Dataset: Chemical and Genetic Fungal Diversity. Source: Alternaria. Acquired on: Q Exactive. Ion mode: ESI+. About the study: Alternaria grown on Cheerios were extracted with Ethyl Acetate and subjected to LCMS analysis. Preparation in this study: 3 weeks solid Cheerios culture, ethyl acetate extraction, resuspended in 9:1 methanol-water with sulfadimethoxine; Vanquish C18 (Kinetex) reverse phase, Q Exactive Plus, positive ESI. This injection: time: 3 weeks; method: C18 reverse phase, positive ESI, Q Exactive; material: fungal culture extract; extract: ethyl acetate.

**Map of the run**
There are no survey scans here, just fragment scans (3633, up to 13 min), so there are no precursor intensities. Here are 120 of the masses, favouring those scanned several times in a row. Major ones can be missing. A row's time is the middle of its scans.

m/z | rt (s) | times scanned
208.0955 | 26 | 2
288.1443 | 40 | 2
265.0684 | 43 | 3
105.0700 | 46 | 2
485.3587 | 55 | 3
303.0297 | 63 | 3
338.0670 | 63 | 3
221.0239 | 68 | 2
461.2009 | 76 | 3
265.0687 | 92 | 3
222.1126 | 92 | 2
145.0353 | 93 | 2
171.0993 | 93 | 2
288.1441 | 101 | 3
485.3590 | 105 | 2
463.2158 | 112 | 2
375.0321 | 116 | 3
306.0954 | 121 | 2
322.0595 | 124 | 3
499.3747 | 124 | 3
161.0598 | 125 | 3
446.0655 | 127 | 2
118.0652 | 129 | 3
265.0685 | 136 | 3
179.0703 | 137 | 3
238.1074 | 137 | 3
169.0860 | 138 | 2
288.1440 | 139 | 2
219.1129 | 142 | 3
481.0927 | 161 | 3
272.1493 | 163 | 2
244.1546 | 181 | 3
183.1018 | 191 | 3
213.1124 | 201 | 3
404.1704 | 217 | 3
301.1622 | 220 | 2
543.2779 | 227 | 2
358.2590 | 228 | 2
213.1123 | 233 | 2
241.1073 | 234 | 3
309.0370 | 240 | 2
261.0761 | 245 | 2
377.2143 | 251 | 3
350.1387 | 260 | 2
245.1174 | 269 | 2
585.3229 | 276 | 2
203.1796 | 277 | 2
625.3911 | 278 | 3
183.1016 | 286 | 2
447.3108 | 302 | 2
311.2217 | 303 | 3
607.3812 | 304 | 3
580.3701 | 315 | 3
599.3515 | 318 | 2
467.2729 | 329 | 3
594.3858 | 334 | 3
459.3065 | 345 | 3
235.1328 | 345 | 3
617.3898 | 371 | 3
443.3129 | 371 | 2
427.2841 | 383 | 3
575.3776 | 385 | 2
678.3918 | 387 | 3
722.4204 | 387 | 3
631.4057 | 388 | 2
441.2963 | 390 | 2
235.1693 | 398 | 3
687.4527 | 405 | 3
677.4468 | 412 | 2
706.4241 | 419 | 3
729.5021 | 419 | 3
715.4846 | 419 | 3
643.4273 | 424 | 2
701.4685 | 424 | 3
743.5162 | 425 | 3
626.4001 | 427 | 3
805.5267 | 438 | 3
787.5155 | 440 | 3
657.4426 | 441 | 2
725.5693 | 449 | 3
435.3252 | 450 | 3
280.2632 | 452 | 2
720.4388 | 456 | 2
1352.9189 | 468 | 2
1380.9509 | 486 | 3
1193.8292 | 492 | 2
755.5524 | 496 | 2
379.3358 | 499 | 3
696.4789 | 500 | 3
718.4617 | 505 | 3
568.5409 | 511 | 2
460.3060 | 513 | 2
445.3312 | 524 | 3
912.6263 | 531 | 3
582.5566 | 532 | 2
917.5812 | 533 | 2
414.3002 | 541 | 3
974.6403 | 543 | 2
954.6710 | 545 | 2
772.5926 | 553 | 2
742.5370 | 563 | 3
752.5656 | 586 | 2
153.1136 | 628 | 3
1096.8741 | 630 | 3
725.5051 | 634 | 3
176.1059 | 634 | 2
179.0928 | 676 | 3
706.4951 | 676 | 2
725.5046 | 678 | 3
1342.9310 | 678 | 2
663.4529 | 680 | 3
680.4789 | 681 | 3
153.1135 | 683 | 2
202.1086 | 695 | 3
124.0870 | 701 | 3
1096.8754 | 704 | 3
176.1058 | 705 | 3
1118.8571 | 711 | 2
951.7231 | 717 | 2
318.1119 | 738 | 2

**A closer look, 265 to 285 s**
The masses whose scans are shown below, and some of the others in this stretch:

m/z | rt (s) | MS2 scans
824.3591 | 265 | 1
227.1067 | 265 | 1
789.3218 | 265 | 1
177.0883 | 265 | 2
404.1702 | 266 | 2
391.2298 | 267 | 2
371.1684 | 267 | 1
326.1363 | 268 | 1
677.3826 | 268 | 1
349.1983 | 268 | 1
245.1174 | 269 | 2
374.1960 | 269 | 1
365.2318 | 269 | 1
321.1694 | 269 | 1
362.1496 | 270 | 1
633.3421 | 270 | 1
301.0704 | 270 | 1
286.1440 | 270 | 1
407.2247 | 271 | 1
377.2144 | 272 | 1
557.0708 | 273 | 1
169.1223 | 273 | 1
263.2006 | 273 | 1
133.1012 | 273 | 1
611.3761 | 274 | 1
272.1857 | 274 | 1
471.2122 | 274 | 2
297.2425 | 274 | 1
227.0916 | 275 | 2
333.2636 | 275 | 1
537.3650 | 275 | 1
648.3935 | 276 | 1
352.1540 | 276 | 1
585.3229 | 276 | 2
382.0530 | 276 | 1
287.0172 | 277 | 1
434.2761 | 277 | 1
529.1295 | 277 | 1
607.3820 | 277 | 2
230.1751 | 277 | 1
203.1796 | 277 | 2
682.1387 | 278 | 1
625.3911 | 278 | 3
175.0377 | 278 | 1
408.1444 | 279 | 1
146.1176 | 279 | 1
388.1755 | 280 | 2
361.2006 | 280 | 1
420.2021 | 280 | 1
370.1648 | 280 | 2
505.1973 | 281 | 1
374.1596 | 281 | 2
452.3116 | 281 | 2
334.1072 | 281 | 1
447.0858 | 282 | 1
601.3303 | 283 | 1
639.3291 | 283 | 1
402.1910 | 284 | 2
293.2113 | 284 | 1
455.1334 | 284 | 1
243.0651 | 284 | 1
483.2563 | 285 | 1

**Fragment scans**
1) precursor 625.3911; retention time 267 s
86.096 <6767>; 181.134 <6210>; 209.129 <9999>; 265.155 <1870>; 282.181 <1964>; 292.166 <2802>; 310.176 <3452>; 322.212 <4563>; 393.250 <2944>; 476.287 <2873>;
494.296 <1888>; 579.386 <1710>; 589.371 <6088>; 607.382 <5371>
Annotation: C30H53N6O8+; most likely C30H52N6O8 as [M+H]+. No structure assigned.
Fragment ions: 86.096 = C5H12N+; 181.134 = C10H17N2O+; 209.129 = C11H17N2O2+; 265.155 = C14H21N2O3+; 282.181 = C14H24N3O3+; 292.166 = C15H22N3O3+; 310.176 = C15H24N3O4+; 322.212 = C17H28N3O3+; 476.287 = C24H38N5O5+ loss of C6H15NO3; 494.296 = C24H40N5O6+ loss of C6H13NO2; 579.386 = C29H51N6O6+ loss of CH2O2; 589.371 = C30H49N6O6+ loss of 2 H2O; 607.382 = C30H51N6O7+ loss of H2O

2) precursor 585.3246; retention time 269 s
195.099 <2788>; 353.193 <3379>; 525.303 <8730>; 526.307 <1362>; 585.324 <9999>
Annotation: C28H50NaO11+; most likely C28H50O11 as [M+Na]+. No structure assigned.
Fragment ions: 195.099 = C9H16NaO3+; 353.193 = C17H30NaO6+; 525.303 = C26H46NaO9+ loss of C2H4O2; 585.324 = C28H50NaO11+ precursor

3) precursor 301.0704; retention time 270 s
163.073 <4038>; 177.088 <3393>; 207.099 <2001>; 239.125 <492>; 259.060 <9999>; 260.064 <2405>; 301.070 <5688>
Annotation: Tentative composition C16H13O6+.

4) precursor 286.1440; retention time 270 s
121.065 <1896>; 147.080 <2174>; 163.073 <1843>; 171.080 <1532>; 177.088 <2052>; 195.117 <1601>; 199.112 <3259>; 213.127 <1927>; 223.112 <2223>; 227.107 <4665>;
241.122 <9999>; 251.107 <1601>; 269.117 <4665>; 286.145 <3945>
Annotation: Ion formula C17H20NO3+; adduct and structure open.
Fragment ions: 121.065 = C8H9O+ loss of C9H11NO2; 147.080 = C10H11O+ loss of C7H9NO2; 171.080 = C12H11O+ loss of C5H9NO2; 195.117 = C15H15+ loss of C2H5NO3; 199.112 = C14H15O+ loss of C3H5NO2; 213.127 = C15H17O+ loss of C2H3NO2; 223.112 = C16H15O+ loss of CH5NO2; 227.107 = C15H15O2+ loss of C2H5NO; 241.122 = C16H17O2+ loss of CH3NO; 251.107 = C17H15O2+ loss of H2O + NH3; 269.117 = C17H17O3+ loss of NH3; 286.145 = C17H20NO3+ precursor

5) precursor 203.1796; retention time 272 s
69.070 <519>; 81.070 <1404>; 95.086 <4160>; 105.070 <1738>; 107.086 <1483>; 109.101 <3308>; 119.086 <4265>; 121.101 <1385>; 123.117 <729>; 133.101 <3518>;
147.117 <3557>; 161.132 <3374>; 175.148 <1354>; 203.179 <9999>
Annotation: Ion formula C15H23+; adduct and structure open.
Fragment ions: 69.070 = C5H9+ loss of C10H14; 81.070 = C6H9+ loss of C9H14; 95.086 = C7H11+ loss of C8H12; 105.070 = C8H9+ loss of C7H14; 107.086 = C8H11+ loss of C7H12; 109.101 = C8H13+ loss of C7H10; 119.086 = C9H11+ loss of C6H12; 121.101 = C9H13+ loss of C6H10; 123.117 = C9H15+ loss of C6H8; 133.101 = C10H13+ loss of C5H10; 147.117 = C11H15+ loss of C4H8; 161.132 = C12H17+ loss of C3H6; 175.148 = C13H19+ loss of C2H4; 203.179 = C15H23+ precursor

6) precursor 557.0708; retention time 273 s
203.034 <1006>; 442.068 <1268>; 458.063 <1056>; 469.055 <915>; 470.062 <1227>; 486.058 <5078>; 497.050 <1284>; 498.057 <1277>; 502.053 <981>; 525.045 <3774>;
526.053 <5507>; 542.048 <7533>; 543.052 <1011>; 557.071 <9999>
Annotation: C29H17O12+; most likely C29H16O12 as [M+H]+. No structure assigned.
Chance of each structure for C29H16O12 [M+H]+: Morakotin D, COc1cc(O)c2c(c1)C(=O)c1c(c(O)cc(O)c1-c1c(O)cc(O)c3c1C(=O)c1cc(O)cc(O)c1C3=O)C2=O 7%; COc1c2c(cc(O)c1-c1c(O)cc3c(c1O)C(=O)c1c(O)cc(O)cc1C3=O)C(=O)c1cc(O)cc(O)c1C2=O (in silico) 6%; COc1cc(O)c2c(c1-c1c(O)cc(O)c3c1C(=O)c1cc(O)cc(O)c1C3=O)C(=O)c1cc(O)cc(O)c1C2=O (in silico) 3%; something else 84%
Fragment ions: 203.034 = C11H7O4+; 442.068 = C25H14O8+•; 458.063 = C25H14O9+•; 470.062 = C26H14O9+•; 486.058 = C26H14O10+•; 498.057 = C27H14O10+•; 502.053 = C26H14O11+•; 557.071 = C29H17O12+ precursor

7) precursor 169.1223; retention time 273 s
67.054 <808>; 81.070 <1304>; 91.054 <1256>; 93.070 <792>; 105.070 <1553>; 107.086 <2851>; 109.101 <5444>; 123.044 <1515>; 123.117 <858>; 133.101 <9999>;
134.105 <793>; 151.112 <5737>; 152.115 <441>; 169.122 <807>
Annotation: Ion formula C10H17O2+; adduct and structure open. Class: Lactones.
Fragment ions: 67.054 = C5H7+ loss of C5H10O2; 81.070 = C6H9+ loss of C4H8O2; 91.054 = C7H7+; 93.070 = C7H9+ loss of C3H8O2; 105.070 = C8H9+; 107.086 = C8H11+ loss of C2H6O2; 109.101 = C8H13+ loss of C2H4O2; 123.117 = C9H15+ loss of CH2O2; 133.101 = C10H13+ loss of 2 H2O; 151.112 = C10H15O+ loss of H2O; 169.122 = C10H17O2+ precursor

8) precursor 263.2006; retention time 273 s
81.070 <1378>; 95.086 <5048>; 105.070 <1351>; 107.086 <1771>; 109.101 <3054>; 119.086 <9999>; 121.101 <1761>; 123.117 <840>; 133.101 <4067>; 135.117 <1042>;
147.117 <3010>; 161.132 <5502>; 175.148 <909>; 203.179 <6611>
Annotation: Ion formula C17H27O2+; adduct and structure open. Class: Prenol lipids.
Fragment ions: 81.070 = C6H9+ loss of C11H18O2; 95.086 = C7H11+ loss of C10H16O2; 105.070 = C8H9+ loss of C9H18O2; 107.086 = C8H11+ loss of C9H16O2; 109.101 = C8H13+ loss of C9H14O2; 119.086 = C9H11+ loss of C8H16O2; 121.101 = C9H13+ loss of C8H14O2; 123.117 = C9H15+ loss of C8H12O2; 133.101 = C10H13+ loss of C7H14O2; 135.117 = C10H15+ loss of C7H12O2; 147.117 = C11H15+ loss of C6H12O2; 161.132 = C12H17+ loss of C5H10O2; 175.148 = C13H19+ loss of C4H8O2; 203.179 = C15H23+ loss of C2H4O2

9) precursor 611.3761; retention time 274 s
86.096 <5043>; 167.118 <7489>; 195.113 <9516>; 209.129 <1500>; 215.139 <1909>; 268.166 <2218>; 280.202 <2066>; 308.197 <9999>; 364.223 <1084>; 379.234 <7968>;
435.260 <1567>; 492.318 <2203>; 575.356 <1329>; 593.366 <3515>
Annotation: Tentative composition C29H51N6O8+.
Fragment ions: 86.096 = C5H12N+; 167.118 = C9H15N2O+; 195.113 = C10H15N2O2+; 209.129 = C11H17N2O2+; 215.139 = C10H19N2O3+; 268.166 = C13H22N3O3+; 280.202 = C15H26N3O2+; 308.197 = C16H26N3O3+; 364.223 = C19H30N3O4+; 435.260 = C22H35N4O5+ loss of C7H16N2O3; 492.318 = C25H42N5O5+ loss of C4H9NO3; 575.356 = C29H47N6O6+ loss of 2 H2O; 593.366 = C29H49N6O7+ loss of H2O

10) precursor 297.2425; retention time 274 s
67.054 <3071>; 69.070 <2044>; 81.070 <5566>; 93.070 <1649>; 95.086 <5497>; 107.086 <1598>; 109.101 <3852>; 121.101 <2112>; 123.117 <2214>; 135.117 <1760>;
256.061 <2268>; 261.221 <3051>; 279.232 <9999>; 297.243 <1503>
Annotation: Ion formula C18H33O3+; adduct and structure open.
Fragment ions: 67.054 = C5H7+; 69.070 = C5H9+; 81.070 = C6H9+; 93.070 = C7H9+; 95.086 = C7H11+; 107.086 = C8H11+ loss of C10H22O3; 109.101 = C8H13+ loss of C10H20O3; 121.101 = C9H13+ loss of C9H20O3; 123.117 = C9H15+ loss of C9H18O3; 135.117 = C10H15+ loss of C8H18O3; 261.221 = C18H29O+ loss of 2 H2O; 279.232 = C18H31O2+ loss of H2O; 297.243 = C18H33O3+ precursor

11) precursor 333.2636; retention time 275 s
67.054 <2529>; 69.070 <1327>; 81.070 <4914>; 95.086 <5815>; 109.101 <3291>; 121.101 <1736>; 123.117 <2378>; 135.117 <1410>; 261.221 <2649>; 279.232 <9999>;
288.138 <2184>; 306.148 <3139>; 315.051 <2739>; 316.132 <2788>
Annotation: C18H37O5+; most likely C18H36O5 as [M+H]+. No structure assigned. Class: Fatty Acyls.
Chance of each structure for C18H36O5 [M+H]+: CCCCCC(O)C(O)CC(O)CCCCCCCCC(=O)O (in silico) 5%; 9,10,13-trihydroxystearic acid, CCCCCC(O)CCC(O)C(O)CCCCCCCC(=O)O 4%; 9,12,13-trihydroxyoctadecanoic acid, CCCCCC(O)C(O)CCC(O)CCCCCCCC(=O)O (in silico) 3%; something else 88%
Fragment ions: 67.054 = C5H7+; 69.070 = C5H9+; 81.070 = C6H9+; 95.086 = C7H11+; 109.101 = C8H13+; 121.101 = C9H13+; 123.117 = C9H15+; 135.117 = C10H15+; 261.221 = C18H29O+; 279.232 = C18H31O2+ loss of 3 H2O

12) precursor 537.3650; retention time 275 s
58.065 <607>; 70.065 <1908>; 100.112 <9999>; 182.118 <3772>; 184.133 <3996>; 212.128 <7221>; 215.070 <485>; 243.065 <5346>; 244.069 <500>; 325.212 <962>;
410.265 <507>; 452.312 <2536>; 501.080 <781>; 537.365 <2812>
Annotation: C28H49N4O6+; most likely C28H48N4O6 as [M+H]+. No structure assigned. Class: Peptidomimetics.
Fragment ions: 58.065 = C3H8N+; 70.065 = C4H8N+; 100.112 = C6H14N+; 182.118 = C10H16NO2+; 184.133 = C10H18NO2+; 212.128 = C11H18NO3+; 215.070 = C13H11O3+; 243.065 = C14H11O4+; 325.212 = C17H29N2O4+; 410.265 = C21H36N3O5+ loss of C7H13NO; 452.312 = C24H42N3O5+ loss of C4H7NO; 537.365 = C28H49N4O6+ precursor

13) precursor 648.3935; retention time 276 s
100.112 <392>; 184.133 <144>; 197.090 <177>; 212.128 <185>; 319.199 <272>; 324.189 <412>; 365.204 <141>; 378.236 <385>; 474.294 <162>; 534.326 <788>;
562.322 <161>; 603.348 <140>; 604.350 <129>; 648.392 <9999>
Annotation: C31H55N5NaO8+; most likely C31H55N5O8 as [M+Na]+. No structure assigned.
Fragment ions: 100.112 = C6H14N+; 184.133 = C10H18NO2+; 197.090 = C7H14N2NaO3+; 212.128 = C11H18NO3+; 319.199 = C16H28N2NaO3+; 534.326 = C25H45N5NaO6+ loss of C6H10O2; 603.348 = C30H50N3NaO8+•; 648.392 = C31H55N5NaO8+ precursor

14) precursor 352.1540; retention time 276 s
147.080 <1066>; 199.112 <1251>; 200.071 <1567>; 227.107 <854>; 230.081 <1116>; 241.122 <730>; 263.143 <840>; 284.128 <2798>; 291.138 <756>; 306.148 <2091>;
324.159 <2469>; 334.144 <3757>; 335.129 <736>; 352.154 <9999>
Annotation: Ion formula C21H22NO4+; adduct and structure open.
Fragment ions: 147.080 = C10H11O+; 199.112 = C14H15O+ loss of C7H7NO3; 200.071 = C12H10NO2+ loss of C9H12O2; 227.107 = C15H15O2+ loss of C6H7NO2; 230.081 = C13H12NO3+ loss of C8H10O; 241.122 = C16H17O2+ loss of C5H5NO2; 263.143 = C19H19O+ loss of C2H3NO3; 284.128 = C17H18NO3+ loss of C4H4O; 291.138 = C20H19O2+ loss of CH3NO2; 306.148 = C20H20NO2+ loss of CH2O2; 324.159 = C20H22NO3+ loss of CO; 334.144 = C21H20NO3+ loss of H2O; 335.129 = C21H19O4+ loss of NH3; 352.154 = C21H22NO4+ precursor

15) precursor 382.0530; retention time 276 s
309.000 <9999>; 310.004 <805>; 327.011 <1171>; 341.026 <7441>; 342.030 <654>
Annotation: Formula candidates: C12H17NO11P+ 0.84; C14H17KNO9+ 0.09. Assuming C12H17NO11P+: fragments: 341.026 C10H14O11P+, 327.011 C9H12O11P+, 309.000 C9H10O10P+.

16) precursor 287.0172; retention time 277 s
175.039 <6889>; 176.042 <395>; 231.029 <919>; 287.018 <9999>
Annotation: Tentative composition C14H7O7+.

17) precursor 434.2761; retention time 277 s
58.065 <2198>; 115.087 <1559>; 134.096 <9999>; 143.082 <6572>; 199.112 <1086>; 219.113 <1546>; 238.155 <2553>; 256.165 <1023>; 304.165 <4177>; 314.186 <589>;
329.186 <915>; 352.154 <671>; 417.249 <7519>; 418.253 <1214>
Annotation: C22H36N5O4+; most likely C22H32N4O4 as [M+NH4]+. No structure assigned.
Fragment ions: 58.065 = C3H8N+; 115.087 = C5H11N2O+; 134.096 = C9H12N+; 143.082 = C6H11N2O2+; 199.112 = C14H15O+; 219.113 = C12H15N2O2+; 238.155 = C12H20N3O2+ loss of C10H16N2O2; 256.165 = C12H22N3O3+ loss of C10H14N2O; 304.165 = C16H22N3O3+ loss of C6H14N2O; 314.186 = C18H24N3O2+ loss of C4H12N2O2; 329.186 = C19H25N2O3+ loss of C3H11N3O; 417.249 = C22H33N4O4+ loss of NH3

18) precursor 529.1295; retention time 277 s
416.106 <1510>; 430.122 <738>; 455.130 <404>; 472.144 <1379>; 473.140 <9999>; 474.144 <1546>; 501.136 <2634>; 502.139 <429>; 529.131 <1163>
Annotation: Mass differences fit CO to 501.136. Formula candidates: C21H25N2O14+ 0.83. If right, neutral C21H24N2O14, [M+H]+. Assuming C21H25N2O14+: assigned product ions: 501.136 C20H25N2O13+, 473.140 C19H25N2O12+, 455.130 C19H23N2O11+.

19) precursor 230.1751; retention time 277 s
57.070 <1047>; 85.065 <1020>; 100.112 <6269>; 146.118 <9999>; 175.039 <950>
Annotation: C12H24NO3+; most likely C12H23NO3 as [M+H]+. No structure assigned. Class: Carboxylic acids and derivatives.
Fragment ions: 57.070 = C4H9+ loss of C8H15NO3; 85.065 = C5H9O+ loss of C7H15NO2; 100.112 = C6H14N+ loss of C6H10O3; 146.118 = C7H16NO2+ loss of C5H8O

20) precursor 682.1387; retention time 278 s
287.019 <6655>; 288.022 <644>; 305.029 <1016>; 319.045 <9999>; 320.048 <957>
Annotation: Formula candidates: C32H28NO16+ 0.36; C25H33NO19P+ 0.11.

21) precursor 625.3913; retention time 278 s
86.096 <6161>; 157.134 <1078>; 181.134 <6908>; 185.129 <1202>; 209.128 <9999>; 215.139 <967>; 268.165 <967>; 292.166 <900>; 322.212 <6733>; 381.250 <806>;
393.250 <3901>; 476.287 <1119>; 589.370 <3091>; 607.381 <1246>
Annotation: Tentative composition C30H53N6O8+.
Fragment ions: 86.096 = C5H12N+; 157.134 = C8H17N2O+; 181.134 = C10H17N2O+; 185.129 = C9H17N2O2+; 209.128 = C11H17N2O2+; 215.139 = C10H19N2O3+; 268.165 = C13H22N3O3+; 292.166 = C15H22N3O3+; 322.212 = C17H28N3O3+; 476.287 = C24H38N5O5+ loss of C6H15NO3; 589.370 = C30H49N6O6+ loss of 2 H2O; 607.381 = C30H51N6O7+ loss of H2O

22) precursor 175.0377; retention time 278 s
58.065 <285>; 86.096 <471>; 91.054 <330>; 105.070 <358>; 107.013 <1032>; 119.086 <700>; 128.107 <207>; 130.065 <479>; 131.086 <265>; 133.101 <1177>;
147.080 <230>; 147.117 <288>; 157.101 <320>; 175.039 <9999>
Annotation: By mass alone: 91.054 C7H7+, 58.065 C3H8N+.

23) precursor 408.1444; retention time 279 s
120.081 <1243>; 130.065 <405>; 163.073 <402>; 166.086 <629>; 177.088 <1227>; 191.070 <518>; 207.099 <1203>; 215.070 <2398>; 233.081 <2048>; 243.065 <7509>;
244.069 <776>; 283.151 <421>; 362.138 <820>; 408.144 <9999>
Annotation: C23H22NO6+; most likely C23H21NO6 as [M+H]+. No structure assigned.
Fragment ions: 120.081 = C8H10N+; 130.065 = C9H8N+; 166.086 = C9H12NO2+; 191.070 = C11H11O3+; 215.070 = C13H11O3+ loss of C10H11NO3; 233.081 = C13H13O4+ loss of C10H9NO2; 243.065 = C14H11O4+ loss of C9H11NO2; 362.138 = C22H20NO4+ loss of CH2O2; 408.144 = C23H22NO6+ precursor

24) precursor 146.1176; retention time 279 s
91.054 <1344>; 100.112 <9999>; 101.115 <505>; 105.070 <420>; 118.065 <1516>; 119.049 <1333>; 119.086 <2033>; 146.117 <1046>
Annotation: Ion formula C7H16NO2+; adduct and structure open. Class: Carboxylic acids and derivatives. This scan alone may not settle the call.
Fragment ions: 100.112 = C6H14N+ loss of CH2O2; 146.117 = C7H16NO2+ precursor

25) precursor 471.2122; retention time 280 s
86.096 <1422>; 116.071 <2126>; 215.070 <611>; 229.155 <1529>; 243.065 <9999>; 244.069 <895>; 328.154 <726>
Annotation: Tentative composition C25H31N2O7+. Class: Carboxylic acids and derivatives.
Fragment ions: 86.096 = C5H12N+; 116.071 = C5H10NO2+; 215.070 = C13H11O3+; 229.155 = C11H21N2O3+; 243.065 = C14H11O4+; 328.154 = C19H22NO4+ loss of C6H9NO3

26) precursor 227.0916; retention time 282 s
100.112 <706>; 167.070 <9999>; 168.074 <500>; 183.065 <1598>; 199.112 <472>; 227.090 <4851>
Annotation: C11H15O5+; most likely C11H14O5 as [M+H]+. No structure assigned.
Fragment ions: 167.070 = C9H11O3+ loss of C2H4O2; 183.065 = C9H11O4+ loss of C2H4O; 227.090 = C11H15O5+ precursor

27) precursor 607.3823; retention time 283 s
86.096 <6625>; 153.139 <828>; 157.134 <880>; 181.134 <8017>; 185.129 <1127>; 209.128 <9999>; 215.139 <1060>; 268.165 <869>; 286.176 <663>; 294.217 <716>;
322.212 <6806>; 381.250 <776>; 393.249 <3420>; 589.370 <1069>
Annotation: This mass peaks at the same time as that of scan 1, and together they fit one molecule, C30H52N6O8, as [M+H]+ there and [M+H-H2O]+ here. The ion is then C30H51N6O7+.
Chance of each structure for C30H50N6O7 [M+H]+: fusahexin, CC(C)CC1NC(=O)C(C)NC(=O)C(CC(C)C)NC(=O)C(CC(C)C)NC(=O)C2CCC3OC(C)C(NC1=O)C(=O)N32 10%; CCC(C)C1NC(=O)C2CC=CN2C(=O)C(C(C)O)NC(=O)C(CC(C)C)NC(=O)C(C)NC(=O)C(CC(C)C)NC1=O (in silico) 7%; something else 83%
Fragment ions: 86.096 = C5H12N+; 153.139 = C9H17N2+; 157.134 = C8H17N2O+; 181.134 = C10H17N2O+; 185.129 = C9H17N2O2+; 209.128 = C11H17N2O2+; 215.139 = C10H19N2O3+; 268.165 = C13H22N3O3+; 286.176 = C13H24N3O4+; 294.217 = C16H28N3O2+; 322.212 = C17H28N3O3+; 381.250 = C19H33N4O4+; 393.249 = C20H33N4O4+; 589.370 = C30H49N6O6+ loss of H2O

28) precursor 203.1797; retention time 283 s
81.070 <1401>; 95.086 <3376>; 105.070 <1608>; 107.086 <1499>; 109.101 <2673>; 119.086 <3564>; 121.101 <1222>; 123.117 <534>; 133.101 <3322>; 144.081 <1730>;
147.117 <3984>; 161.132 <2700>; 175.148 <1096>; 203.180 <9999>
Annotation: Ion formula C15H23+; adduct and structure open.
Fragment ions: 81.070 = C6H9+ loss of C9H14; 95.086 = C7H11+ loss of C8H12; 105.070 = C8H9+ loss of C7H14; 107.086 = C8H11+ loss of C7H12; 109.101 = C8H13+ loss of C7H10; 119.086 = C9H11+ loss of C6H12; 121.101 = C9H13+ loss of C6H10; 123.117 = C9H15+ loss of C6H8; 133.101 = C10H13+ loss of C5H10; 147.117 = C11H15+ loss of C4H8; 161.132 = C12H17+ loss of C3H6; 175.148 = C13H19+ loss of C2H4; 203.180 = C15H23+ precursor

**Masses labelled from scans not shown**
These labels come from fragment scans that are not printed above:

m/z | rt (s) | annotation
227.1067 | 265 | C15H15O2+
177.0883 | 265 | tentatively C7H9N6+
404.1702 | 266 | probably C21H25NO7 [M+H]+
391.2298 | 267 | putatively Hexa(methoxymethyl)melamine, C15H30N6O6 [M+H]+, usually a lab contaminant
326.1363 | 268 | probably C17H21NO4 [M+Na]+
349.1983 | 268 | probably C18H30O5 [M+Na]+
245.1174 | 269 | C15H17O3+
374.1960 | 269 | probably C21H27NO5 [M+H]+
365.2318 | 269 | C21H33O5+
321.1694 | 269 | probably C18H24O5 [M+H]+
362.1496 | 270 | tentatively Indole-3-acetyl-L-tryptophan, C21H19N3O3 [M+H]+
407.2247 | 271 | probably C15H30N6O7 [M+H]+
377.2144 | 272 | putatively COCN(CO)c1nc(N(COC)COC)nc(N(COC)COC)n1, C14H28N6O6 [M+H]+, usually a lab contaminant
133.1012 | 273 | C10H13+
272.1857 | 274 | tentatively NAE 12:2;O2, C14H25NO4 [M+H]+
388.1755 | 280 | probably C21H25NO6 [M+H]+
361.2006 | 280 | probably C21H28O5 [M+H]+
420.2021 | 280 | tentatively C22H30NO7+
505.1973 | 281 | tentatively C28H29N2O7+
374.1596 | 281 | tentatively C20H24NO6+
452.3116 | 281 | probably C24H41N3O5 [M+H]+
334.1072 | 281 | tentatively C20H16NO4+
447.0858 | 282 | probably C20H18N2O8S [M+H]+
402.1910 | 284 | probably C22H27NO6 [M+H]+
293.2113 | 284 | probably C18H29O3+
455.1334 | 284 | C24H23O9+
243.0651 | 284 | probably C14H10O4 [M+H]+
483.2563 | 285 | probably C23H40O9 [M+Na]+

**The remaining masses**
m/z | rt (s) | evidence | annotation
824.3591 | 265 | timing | probably [2M+NH4]+ of the molecule that gives 404.1702 (C21H25NO7)
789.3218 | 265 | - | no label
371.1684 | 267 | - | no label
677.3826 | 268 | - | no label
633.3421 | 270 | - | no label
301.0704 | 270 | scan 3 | tentatively C16H13O6+
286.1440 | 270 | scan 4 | C17H20NO3+
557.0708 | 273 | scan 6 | probably C29H16O12 [M+H]+
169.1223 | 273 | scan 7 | C10H17O2+
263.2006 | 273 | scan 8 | C17H27O2+
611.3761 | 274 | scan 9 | tentatively C29H51N6O8+
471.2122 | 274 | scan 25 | tentatively C25H31N2O7+
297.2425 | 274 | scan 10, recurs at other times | C18H33O3+ (perhaps background, or a peak's tail)
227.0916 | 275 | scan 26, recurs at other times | probably C11H14O5 [M+H]+ (perhaps background, or a peak's tail)
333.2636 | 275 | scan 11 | probably C18H36O5 [M+H]+
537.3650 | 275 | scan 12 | probably C28H48N4O6 [M+H]+
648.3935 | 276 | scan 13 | probably C31H55N5O8 [M+Na]+
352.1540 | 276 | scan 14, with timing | probably [M+H-2H2O]+ of the molecule that gives 388.1755 (C21H25NO6)
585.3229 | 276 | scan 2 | probably C28H50O11 [M+Na]+
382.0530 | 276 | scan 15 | no label
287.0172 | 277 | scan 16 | tentatively C14H7O7+
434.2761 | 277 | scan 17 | probably C22H32N4O4 [M+NH4]+
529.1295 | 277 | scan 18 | no label
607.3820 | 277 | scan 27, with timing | probably [M+H-H2O]+ of the molecule that gives 625.3911 (C30H52N6O8)
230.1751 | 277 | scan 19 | probably C12H23NO3 [M+H]+
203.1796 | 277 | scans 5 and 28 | C15H23+
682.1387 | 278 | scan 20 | no label
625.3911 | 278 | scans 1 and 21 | probably C30H52N6O8 [M+H]+
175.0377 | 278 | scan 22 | no label
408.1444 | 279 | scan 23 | probably C23H21NO6 [M+H]+
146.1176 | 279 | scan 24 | probably C7H16NO2+
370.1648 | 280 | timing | probably [M+H-H2O]+ of the molecule that gives 388.1755 (C21H25NO6)
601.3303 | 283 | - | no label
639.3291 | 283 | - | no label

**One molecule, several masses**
- At 266 s, 2 masses probably come from one molecule, C21H25NO7: 404.1702 [M+H]+ and 824.3591 [2M+NH4]+.
- At 278 s, 2 masses probably come from one molecule, C30H52N6O8: 625.3911 [M+H]+ and 607.3820 [M+H-H2O]+.
- At 280 s, 3 masses probably come from one molecule, C21H25NO6: 388.1755 [M+H]+, 370.1648 [M+H-H2O]+ and 352.1540 [M+H-2H2O]+.